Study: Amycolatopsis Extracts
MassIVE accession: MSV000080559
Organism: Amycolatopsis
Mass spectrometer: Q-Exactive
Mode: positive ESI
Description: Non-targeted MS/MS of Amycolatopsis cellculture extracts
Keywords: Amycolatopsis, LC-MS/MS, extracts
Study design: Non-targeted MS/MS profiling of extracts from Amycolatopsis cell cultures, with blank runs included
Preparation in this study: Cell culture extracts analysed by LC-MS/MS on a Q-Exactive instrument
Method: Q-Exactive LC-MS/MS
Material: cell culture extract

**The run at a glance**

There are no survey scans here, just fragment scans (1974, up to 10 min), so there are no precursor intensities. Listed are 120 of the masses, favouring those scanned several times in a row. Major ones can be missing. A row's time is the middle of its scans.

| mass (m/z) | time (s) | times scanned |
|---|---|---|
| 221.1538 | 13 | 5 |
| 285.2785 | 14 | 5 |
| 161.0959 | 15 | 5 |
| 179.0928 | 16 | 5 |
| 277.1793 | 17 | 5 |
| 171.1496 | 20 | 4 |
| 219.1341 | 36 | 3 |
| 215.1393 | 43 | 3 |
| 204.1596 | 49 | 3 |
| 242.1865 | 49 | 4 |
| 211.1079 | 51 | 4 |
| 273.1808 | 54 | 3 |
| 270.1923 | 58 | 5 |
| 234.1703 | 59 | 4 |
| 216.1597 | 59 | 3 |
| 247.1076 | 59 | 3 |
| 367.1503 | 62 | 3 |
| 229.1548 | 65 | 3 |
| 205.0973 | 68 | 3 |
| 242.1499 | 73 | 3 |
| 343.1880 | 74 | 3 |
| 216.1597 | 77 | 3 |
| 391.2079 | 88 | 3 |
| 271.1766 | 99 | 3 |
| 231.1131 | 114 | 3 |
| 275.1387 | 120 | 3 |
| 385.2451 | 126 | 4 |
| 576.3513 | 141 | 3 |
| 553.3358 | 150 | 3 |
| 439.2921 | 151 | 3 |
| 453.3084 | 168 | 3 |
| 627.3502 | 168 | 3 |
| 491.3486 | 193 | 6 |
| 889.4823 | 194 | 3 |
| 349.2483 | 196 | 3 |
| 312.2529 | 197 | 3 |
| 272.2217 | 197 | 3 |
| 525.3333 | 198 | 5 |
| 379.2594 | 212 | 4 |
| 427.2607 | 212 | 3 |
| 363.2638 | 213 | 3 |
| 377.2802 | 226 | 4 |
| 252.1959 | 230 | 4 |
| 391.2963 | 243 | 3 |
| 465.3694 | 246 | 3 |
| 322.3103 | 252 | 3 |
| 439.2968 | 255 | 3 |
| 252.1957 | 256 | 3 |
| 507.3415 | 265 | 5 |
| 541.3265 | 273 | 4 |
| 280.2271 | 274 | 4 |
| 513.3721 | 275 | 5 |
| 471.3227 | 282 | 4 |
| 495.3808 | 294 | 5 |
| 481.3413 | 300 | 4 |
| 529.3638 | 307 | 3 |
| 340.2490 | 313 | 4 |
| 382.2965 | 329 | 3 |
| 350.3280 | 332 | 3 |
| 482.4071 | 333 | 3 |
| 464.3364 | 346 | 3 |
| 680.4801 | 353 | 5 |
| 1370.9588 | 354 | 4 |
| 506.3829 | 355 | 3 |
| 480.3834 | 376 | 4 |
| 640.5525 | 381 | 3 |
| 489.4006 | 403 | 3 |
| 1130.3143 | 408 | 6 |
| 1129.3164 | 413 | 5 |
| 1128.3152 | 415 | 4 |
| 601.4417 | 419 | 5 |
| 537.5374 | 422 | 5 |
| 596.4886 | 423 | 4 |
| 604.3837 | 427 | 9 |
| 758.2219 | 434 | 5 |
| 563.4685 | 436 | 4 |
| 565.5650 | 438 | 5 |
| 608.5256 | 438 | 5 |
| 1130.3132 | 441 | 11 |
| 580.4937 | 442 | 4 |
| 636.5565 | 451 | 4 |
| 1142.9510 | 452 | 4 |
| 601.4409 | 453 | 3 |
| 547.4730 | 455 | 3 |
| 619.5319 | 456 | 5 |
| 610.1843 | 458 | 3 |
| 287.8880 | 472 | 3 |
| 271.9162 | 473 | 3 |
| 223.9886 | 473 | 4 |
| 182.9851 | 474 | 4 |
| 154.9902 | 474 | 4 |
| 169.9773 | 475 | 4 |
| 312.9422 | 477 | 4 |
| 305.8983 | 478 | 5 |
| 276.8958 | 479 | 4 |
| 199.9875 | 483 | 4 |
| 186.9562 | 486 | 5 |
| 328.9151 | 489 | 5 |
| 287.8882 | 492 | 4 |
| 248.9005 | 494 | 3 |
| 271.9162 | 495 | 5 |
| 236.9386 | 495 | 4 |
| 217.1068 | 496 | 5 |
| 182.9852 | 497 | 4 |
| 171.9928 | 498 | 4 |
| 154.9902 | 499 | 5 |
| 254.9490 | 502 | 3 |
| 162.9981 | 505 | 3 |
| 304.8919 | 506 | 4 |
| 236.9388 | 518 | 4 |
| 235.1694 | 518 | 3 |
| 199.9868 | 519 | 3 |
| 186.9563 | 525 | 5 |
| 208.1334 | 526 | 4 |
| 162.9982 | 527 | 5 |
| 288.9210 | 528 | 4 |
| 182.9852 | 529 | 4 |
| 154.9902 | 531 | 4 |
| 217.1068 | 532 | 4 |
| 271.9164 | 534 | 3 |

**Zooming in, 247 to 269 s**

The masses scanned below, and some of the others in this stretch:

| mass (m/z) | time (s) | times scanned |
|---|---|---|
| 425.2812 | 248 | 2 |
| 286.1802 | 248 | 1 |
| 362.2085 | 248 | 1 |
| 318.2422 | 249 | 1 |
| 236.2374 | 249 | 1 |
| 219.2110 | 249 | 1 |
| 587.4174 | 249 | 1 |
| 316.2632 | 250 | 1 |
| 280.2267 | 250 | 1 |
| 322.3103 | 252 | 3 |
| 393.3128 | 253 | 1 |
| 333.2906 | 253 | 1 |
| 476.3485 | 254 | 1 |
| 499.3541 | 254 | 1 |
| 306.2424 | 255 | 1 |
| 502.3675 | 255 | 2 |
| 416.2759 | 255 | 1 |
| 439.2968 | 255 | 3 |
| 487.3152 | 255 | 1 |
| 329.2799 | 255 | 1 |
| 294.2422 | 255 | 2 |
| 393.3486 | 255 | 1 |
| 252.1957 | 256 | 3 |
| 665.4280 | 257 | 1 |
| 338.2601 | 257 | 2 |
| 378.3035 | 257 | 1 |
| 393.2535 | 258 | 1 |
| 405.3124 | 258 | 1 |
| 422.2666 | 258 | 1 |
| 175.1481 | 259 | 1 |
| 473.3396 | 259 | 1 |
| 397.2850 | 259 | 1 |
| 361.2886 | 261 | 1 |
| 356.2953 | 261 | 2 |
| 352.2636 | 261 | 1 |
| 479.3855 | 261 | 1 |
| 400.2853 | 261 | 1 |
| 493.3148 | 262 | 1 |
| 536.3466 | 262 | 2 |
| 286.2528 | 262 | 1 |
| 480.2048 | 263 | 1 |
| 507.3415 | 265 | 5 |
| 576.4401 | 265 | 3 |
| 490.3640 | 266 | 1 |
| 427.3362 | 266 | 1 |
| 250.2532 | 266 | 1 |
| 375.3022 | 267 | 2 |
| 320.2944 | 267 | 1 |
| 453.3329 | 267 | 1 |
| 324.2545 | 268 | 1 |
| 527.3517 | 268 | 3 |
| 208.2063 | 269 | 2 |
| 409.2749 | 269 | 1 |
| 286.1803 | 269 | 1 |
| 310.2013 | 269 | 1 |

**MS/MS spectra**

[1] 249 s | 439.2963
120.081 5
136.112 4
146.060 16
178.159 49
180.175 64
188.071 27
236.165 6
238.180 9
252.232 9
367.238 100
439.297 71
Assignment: Ion formula C27H39N2O3+; adduct and structure open. (p = 0.97).
Peak assignments:
- m/z 120.081 C8H10N+
- m/z 146.060 C9H8NO+
- m/z 178.159 C12H20N+
- m/z 180.175 C12H22N+
- m/z 188.071 C11H10NO2+
- m/z 236.165 C14H22NO2+
- m/z 238.180 C14H24NO2+
- m/z 252.232 C16H30NO+
- m/z 367.238 C23H31N2O2+ (C4H8O lost)
- m/z 439.297 C27H39N2O3+ (precursor)

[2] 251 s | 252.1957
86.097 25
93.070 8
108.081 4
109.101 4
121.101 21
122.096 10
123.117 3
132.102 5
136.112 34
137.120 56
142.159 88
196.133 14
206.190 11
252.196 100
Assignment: Ion formula C15H26NO2+; adduct and structure open. (p = 1.00).
Peak assignments:
- m/z 86.097 C5H12N+
- m/z 93.070 C7H9+
- m/z 108.081 C7H10N+
- m/z 109.101 C8H13+
- m/z 121.101 C9H13+
- m/z 122.096 C8H12N+
- m/z 132.102 C6H14NO2+
- m/z 136.112 C9H14N+
- m/z 142.159 C9H20N+
- m/z 196.133 C11H18NO2+ (C4H8 lost)
- m/z 206.190 C14H24N+ (CH2O2 lost)
- m/z 252.196 C15H26NO2+ (precursor)

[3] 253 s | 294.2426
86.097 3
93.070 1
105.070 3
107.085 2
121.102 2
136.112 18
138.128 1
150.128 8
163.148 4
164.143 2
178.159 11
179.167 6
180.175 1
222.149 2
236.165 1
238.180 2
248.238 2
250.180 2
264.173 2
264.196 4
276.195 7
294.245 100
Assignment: C18H32NO2+; most likely C18H31NO2 as [M+H]+. No structure assigned. (p = 0.88). Class: Carboxylic acids and derivatives.
Peak assignments:
- m/z 86.097 C5H12N+
- m/z 93.070 C7H9+
- m/z 105.070 C8H9+
- m/z 107.085 C8H11+
- m/z 121.102 C9H13+
- m/z 136.112 C9H14N+
- m/z 138.128 C9H16N+
- m/z 150.128 C10H16N+
- m/z 163.148 C12H19+
- m/z 164.143 C11H18N+
- m/z 178.159 C12H20N+
- m/z 180.175 C12H22N+
- m/z 222.149 C13H20NO2+ (C5H12 lost)
- m/z 236.165 C14H22NO2+ (C4H10 lost)
- m/z 238.180 C14H24NO2+ (C4H8 lost)
- m/z 248.238 C17H30N+ (CH2O2 lost)
- m/z 250.180 C15H24NO2+ (C3H8 lost)
- m/z 264.196 C16H26NO2+ (C2H6 lost)
- m/z 294.245 C18H32NO2+ (precursor)

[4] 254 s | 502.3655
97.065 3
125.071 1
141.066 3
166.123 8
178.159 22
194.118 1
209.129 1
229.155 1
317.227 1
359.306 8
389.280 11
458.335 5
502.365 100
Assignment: Fragments with one fitting formula: 141.066 C6H9N2O2+. Formula candidates: C29H48N3O4+, score 0.45. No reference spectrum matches.

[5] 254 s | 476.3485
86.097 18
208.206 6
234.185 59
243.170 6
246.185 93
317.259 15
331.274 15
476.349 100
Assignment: Tentative composition C27H46N3O4+. (p = 0.63).
Peak assignments:
- m/z 86.097 C5H12N+
- m/z 208.206 C14H26N+
- m/z 234.185 C15H24NO+
- m/z 243.170 C12H23N2O3+
- m/z 246.185 C16H24NO+
- m/z 317.259 C20H33N2O+
- m/z 331.274 C21H35N2O+
- m/z 476.349 C27H46N3O4+ (precursor)

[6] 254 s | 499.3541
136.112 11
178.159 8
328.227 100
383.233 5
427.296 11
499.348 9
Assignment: Tentative composition C30H47N2O4+. (p = 0.68).
Peak assignments:
- m/z 136.112 C9H14N+
- m/z 178.159 C12H20N+
- m/z 328.227 C21H30NO2+
- m/z 383.233 C23H31N2O3+
- m/z 427.296 C26H39N2O3+ (C4H8O lost)
- m/z 499.348 C30H47N2O4+ (precursor)

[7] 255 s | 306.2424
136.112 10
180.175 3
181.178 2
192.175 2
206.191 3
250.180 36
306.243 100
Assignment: Ion formula C19H32NO2+; adduct and structure open. (p = 0.99).
Peak assignments:
- m/z 136.112 C9H14N+
- m/z 180.175 C12H22N+
- m/z 192.175 C13H22N+
- m/z 206.191 C14H24N+
- m/z 250.180 C15H24NO2+ (C4H8 lost)
- m/z 306.243 C19H32NO2+ (precursor)

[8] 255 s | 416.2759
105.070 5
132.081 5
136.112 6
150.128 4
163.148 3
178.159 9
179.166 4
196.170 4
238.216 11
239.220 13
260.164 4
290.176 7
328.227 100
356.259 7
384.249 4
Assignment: Fragments with one fitting formula: 136.112 C9H14N+, 132.081 C9H10N+. Formula: undetermined. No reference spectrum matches.

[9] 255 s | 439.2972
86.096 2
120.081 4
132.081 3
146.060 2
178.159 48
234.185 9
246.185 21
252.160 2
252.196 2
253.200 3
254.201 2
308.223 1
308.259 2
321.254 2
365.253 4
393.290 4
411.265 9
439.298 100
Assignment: Tentative composition C27H39N2O3+. (p = 0.63).
Peak assignments:
- m/z 86.096 C5H12N+
- m/z 120.081 C8H10N+
- m/z 132.081 C9H10N+
- m/z 178.159 C12H20N+
- m/z 234.185 C15H24NO+
- m/z 246.185 C16H24NO+
- m/z 321.254 C19H33N2O2+
- m/z 393.290 C26H37N2O+ (CH2O2 lost)
- m/z 411.265 C25H35N2O3+ (C2H4 lost)
- m/z 439.298 C27H39N2O3+ (precursor)

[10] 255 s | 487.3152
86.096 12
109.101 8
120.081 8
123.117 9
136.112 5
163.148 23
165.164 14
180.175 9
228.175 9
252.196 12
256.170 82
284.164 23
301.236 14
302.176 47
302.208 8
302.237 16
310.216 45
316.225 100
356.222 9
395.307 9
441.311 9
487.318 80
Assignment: Ion formula C28H43N2O5+; adduct and structure open. (p = 0.97).
Peak assignments:
- m/z 86.096 C5H12N+
- m/z 109.101 C8H13+
- m/z 120.081 C8H10N+
- m/z 123.117 C9H15+
- m/z 136.112 C9H14N+
- m/z 163.148 C12H19+
- m/z 165.164 C12H21+
- m/z 180.175 C12H22N+
- m/z 228.175 C16H22N+
- m/z 252.196 C15H26NO2+
- m/z 256.170 C17H22NO+
- m/z 284.164 C18H22NO2+
- m/z 302.176 C18H24NO3+
- m/z 302.237 C19H30N2O+•
- m/z 310.216 C21H28NO+
- m/z 356.222 C22H30NO3+
- m/z 395.307 C26H39N2O+ (C2H4O4 lost)
- m/z 441.311 C27H41N2O3+ (CH2O2 lost)
- m/z 487.318 C28H43N2O5+ (precursor)

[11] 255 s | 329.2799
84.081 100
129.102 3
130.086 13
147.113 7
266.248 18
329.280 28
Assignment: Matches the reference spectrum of Lauroyl Lysine. Formula C18H36N2O3, ion [M+H]+, structure C(CCCCCCCCC)CC(=O)NCCCCC(N)C(=O)O. The spectrum does not place double bonds or branches. (Carboxylic acids and derivatives).
Peak assignments:
- m/z 84.081 C5H10N+
- m/z 129.102 C6H13N2O+
- m/z 130.086 C6H12NO2+
- m/z 147.113 C6H15N2O2+
- m/z 266.248 C17H32NO+ (CH5NO2 lost)
- m/z 329.280 C18H37N2O3+ (precursor)

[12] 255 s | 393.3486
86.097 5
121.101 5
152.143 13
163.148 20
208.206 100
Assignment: Tentative composition C24H45N2O2+. (p = 0.52).
Peak assignments:
- m/z 86.097 C5H12N+
- m/z 121.101 C9H13+
- m/z 152.143 C10H18N+
- m/z 163.148 C12H19+
- m/z 208.206 C14H26N+

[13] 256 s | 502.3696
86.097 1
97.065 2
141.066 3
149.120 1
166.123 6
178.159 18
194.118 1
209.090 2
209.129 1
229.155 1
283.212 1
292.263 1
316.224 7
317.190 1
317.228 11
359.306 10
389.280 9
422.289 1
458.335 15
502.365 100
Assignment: Fragments with one fitting formula: 141.066 C6H9N2O2+, 97.065 C6H9O+, 86.097 C5H12N+. Formula: undetermined. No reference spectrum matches.

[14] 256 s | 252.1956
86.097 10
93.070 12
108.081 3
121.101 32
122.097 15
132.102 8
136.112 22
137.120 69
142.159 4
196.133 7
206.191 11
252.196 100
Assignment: Ion formula C15H26NO2+; adduct and structure open. (p = 1.00). Class: Carboxylic acids and derivatives.
Peak assignments:
- m/z 86.097 C5H12N+
- m/z 93.070 C7H9+
- m/z 108.081 C7H10N+
- m/z 121.101 C9H13+
- m/z 122.097 C8H12N+
- m/z 132.102 C6H14NO2+
- m/z 136.112 C9H14N+
- m/z 142.159 C9H20N+
- m/z 196.133 C11H18NO2+ (C4H8 lost)
- m/z 206.191 C14H24N+ (CH2O2 lost)
- m/z 252.196 C15H26NO2+ (precursor)

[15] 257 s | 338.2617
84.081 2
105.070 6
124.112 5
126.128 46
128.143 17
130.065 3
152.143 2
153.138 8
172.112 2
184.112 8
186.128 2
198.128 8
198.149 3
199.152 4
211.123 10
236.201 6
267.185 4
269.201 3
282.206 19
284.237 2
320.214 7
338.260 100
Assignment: Fragments with one fitting formula: 153.138 C9H17N2+, 130.065 C9H8N+, 128.143 C8H18N+, 126.128 C8H16N+, 124.112 C8H14N+, 105.070 C8H9+. Formula: undetermined. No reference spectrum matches.

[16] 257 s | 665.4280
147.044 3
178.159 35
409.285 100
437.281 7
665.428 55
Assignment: Formula candidates: C36H62N2O7P+, score 0.09. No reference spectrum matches.

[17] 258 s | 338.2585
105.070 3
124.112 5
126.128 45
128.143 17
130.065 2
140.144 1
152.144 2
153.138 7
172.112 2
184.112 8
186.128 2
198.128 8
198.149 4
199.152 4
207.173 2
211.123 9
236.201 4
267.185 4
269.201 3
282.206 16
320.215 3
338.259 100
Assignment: Fragments with one fitting formula: 153.138 C9H17N2+, 130.065 C9H8N+, 128.143 C8H18N+, 126.128 C8H16N+, 124.112 C8H14N+, 105.070 C8H9+. Formula: undetermined. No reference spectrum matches.

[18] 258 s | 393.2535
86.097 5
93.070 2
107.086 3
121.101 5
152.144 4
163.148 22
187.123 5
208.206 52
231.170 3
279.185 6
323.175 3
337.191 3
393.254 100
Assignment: C25H33N2O2+; most likely C25H32N2O2 as [M+H]+. No structure assigned. (p = 0.82).
Peak assignments:
- m/z 86.097 C5H12N+
- m/z 107.086 C8H11+
- m/z 121.101 C9H13+
- m/z 152.144 C10H18N+
- m/z 163.148 C12H19+
- m/z 187.123 C12H15N2+
- m/z 208.206 C14H26N+
- m/z 279.185 C19H23N2+
- m/z 323.175 C20H23N2O2+ (C5H10 lost)
- m/z 337.191 C21H25N2O2+ (C4H8 lost)
- m/z 393.254 C25H33N2O2+ (precursor)

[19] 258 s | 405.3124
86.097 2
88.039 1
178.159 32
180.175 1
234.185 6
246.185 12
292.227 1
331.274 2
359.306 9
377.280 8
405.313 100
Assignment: Ion formula C24H41N2O3+; adduct and structure open. (p = 0.90).
Possible structures (probability):
- CCCCCCCC1CC(C(=O)Nc2c(C(C)C)cccc2C(C)C)C(=O)O1 as [M+NH4]+, p=0.11
- CCCCCCCCC(C)OC(=O)NC(=O)Nc1c(C(C)C)cccc1C(C)C as [M+H]+, p=0.07
- CCCCCCC1CCC(C(=O)Nc2c(C(C)C)cccc2C(C)C)C(=O)O1 as [M+NH4]+, p=0.04
- not listed, p=0.78
Peak assignments:
- m/z 86.097 C5H12N+
- m/z 178.159 C12H20N+
- m/z 234.185 C15H24NO+
- m/z 246.185 C16H24NO+
- m/z 331.274 C21H35N2O+ (C3H6O2 lost)
- m/z 359.306 C23H39N2O+ (CH2O2 lost)
- m/z 377.280 C22H37N2O3+ (C2H4 lost)
- m/z 405.313 C24H41N2O3+ (precursor)

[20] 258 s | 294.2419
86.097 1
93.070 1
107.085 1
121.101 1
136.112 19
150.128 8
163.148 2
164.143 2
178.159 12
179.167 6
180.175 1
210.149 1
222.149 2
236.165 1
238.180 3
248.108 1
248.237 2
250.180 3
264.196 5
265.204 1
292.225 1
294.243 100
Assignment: C18H32NO2+; most likely C18H31NO2 as [M+H]+. No structure assigned. (p = 0.90). Class: Carboxylic acids and derivatives.
Peak assignments:
- m/z 86.097 C5H12N+
- m/z 93.070 C7H9+
- m/z 107.085 C8H11+
- m/z 121.101 C9H13+
- m/z 136.112 C9H14N+
- m/z 150.128 C10H16N+
- m/z 163.148 C12H19+
- m/z 164.143 C11H18N+
- m/z 178.159 C12H20N+
- m/z 180.175 C12H22N+
- m/z 210.149 C12H20NO2+ (C6H12 lost)
- m/z 222.149 C13H20NO2+ (C5H12 lost)
- m/z 238.180 C14H24NO2+ (C4H8 lost)
- m/z 248.237 C17H30N+ (CH2O2 lost)
- m/z 250.180 C15H24NO2+ (C3H8 lost)
- m/z 264.196 C16H26NO2+ (C2H6 lost)
- m/z 294.243 C18H32NO2+ (precursor)

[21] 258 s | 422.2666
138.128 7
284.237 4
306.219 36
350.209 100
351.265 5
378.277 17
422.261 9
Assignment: Tentative composition C25H37NNaO3+. This ion alone may not settle the call. (p = 0.87).
Peak assignments:
- m/z 138.128 C9H16N+
- m/z 306.219 C20H29NNa+
- m/z 350.209 C21H29NNaO2+ (C4H8O lost)
- m/z 351.265 C23H36NaO+ (C2HNO2 lost)
- m/z 378.277 C24H37NNaO+ (CO2 lost)

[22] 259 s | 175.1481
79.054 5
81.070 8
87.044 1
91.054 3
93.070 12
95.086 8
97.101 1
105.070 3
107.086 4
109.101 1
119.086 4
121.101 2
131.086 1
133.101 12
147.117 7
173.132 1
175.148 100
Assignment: Ion formula C13H19+; adduct and structure open. (p = 1.00).
Peak assignments:
- m/z 79.054 C6H7+ (C7H12 lost)
- m/z 81.070 C6H9+ (C7H10 lost)
- m/z 91.054 C7H7+ (C6H12 lost)
- m/z 93.070 C7H9+ (C6H10 lost)
- m/z 95.086 C7H11+ (C6H8 lost)
- m/z 97.101 C7H13+ (C6H6 lost)
- m/z 105.070 C8H9+ (C5H10 lost)
- m/z 107.086 C8H11+ (C5H8 lost)
- m/z 109.101 C8H13+ (C5H6 lost)
- m/z 119.086 C9H11+ (C4H8 lost)
- m/z 121.101 C9H13+ (C4H6 lost)
- m/z 131.086 C10H11+ (C3H8 lost)
- m/z 133.101 C10H13+ (C3H6 lost)
- m/z 147.117 C11H15+ (C2H4 lost)
- m/z 175.148 C13H19+ (precursor)

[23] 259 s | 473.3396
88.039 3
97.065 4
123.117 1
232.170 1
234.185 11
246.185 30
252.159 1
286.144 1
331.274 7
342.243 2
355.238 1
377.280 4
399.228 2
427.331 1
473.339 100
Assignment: Fragments with one fitting formula: 88.039 C3H6NO2+. Formula candidates: C28H45N2O4+, score 0.40. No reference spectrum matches.

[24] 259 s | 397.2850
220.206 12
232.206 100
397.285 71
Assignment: C25H37N2O2+; most likely C25H36N2O2 as [M+H]+. No structure assigned. (p = 0.87). Class: Carboxylic acids and derivatives.
Peak assignments:
- m/z 220.206 C15H26N+
- m/z 232.206 C16H26N+
- m/z 397.285 C25H37N2O2+ (precursor)

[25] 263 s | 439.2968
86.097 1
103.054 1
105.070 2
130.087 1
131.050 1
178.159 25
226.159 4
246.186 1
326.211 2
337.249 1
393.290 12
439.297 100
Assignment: Neutral losses: CH2O2 to 393.290. Formula candidates: C27H39N2O3+, score 0.88. The first would be C27H38N2O3 as [M+H]+. If C27H39N2O3+: fragment formulas: 393.290 C26H37N2O+, 326.211 C21H28NO2+, 226.159 C16H20N+, 178.159 C12H20N+, 131.050 C9H7O+, 130.087 C6H12NO2+, 105.070 C8H9+, 86.097 C5H12N+. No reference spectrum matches.

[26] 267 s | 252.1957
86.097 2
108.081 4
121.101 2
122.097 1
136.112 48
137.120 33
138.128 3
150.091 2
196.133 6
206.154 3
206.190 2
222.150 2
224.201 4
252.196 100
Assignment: Ion formula C15H26NO2+; adduct and structure open. (p = 1.00). Class: Carboxylic acids and derivatives.
Peak assignments:
- m/z 108.081 C7H10N+
- m/z 121.101 C9H13+
- m/z 136.112 C9H14N+
- m/z 138.128 C9H16N+
- m/z 196.133 C11H18NO2+ (C4H8 lost)
- m/z 206.154 C13H20NO+ (C2H6O lost)
- m/z 222.150 C13H20NO2+ (C2H6 lost)
- m/z 224.201 C14H26NO+ (CO lost)
- m/z 252.196 C15H26NO2+ (precursor)

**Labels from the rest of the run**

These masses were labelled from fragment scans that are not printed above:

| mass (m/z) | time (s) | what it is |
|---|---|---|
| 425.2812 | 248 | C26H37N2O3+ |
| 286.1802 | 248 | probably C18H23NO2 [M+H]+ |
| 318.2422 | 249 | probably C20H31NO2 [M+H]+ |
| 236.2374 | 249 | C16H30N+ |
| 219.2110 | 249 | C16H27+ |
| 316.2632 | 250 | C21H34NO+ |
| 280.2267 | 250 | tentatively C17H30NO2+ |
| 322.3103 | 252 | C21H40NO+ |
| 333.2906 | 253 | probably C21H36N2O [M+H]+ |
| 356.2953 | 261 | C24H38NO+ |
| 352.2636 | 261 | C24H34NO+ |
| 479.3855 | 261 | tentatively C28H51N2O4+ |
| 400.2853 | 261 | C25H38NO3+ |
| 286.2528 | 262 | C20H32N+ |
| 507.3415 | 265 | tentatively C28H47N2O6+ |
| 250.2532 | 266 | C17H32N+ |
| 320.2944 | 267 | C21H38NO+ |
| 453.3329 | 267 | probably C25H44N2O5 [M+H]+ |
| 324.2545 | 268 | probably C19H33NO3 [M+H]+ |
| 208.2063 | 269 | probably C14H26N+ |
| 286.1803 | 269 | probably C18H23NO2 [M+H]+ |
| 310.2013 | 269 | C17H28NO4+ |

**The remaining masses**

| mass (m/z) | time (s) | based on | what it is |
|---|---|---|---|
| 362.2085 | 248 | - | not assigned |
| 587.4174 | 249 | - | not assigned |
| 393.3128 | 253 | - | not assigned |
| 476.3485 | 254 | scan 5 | tentatively C27H46N3O4+ |
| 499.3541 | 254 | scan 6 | tentatively C30H47N2O4+ |
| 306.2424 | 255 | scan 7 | C19H32NO2+ |
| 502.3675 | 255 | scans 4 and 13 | not assigned |
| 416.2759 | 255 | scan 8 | not assigned |
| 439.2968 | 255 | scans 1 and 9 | C27H39N2O3+ |
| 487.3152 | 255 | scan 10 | C28H43N2O5+ |
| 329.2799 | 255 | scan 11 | putatively Lauroyl Lysine or an isomer, C18H36N2O3 [M+H]+ |
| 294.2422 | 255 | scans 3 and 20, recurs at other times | probably C18H31NO2 [M+H]+ (perhaps background, or a peak's tail) |
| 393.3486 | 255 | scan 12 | tentatively C24H45N2O2+ |
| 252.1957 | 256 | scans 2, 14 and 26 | C15H26NO2+ |
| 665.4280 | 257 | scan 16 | not assigned |
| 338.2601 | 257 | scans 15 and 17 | not assigned |
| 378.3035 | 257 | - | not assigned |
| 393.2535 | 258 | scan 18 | probably C25H32N2O2 [M+H]+ |
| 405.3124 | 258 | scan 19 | C24H41N2O3+ |
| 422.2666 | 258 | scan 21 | tentatively C25H37NNaO3+ |
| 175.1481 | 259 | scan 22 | C13H19+ |
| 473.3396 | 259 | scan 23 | not assigned |
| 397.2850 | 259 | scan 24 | probably C25H36N2O2 [M+H]+ |
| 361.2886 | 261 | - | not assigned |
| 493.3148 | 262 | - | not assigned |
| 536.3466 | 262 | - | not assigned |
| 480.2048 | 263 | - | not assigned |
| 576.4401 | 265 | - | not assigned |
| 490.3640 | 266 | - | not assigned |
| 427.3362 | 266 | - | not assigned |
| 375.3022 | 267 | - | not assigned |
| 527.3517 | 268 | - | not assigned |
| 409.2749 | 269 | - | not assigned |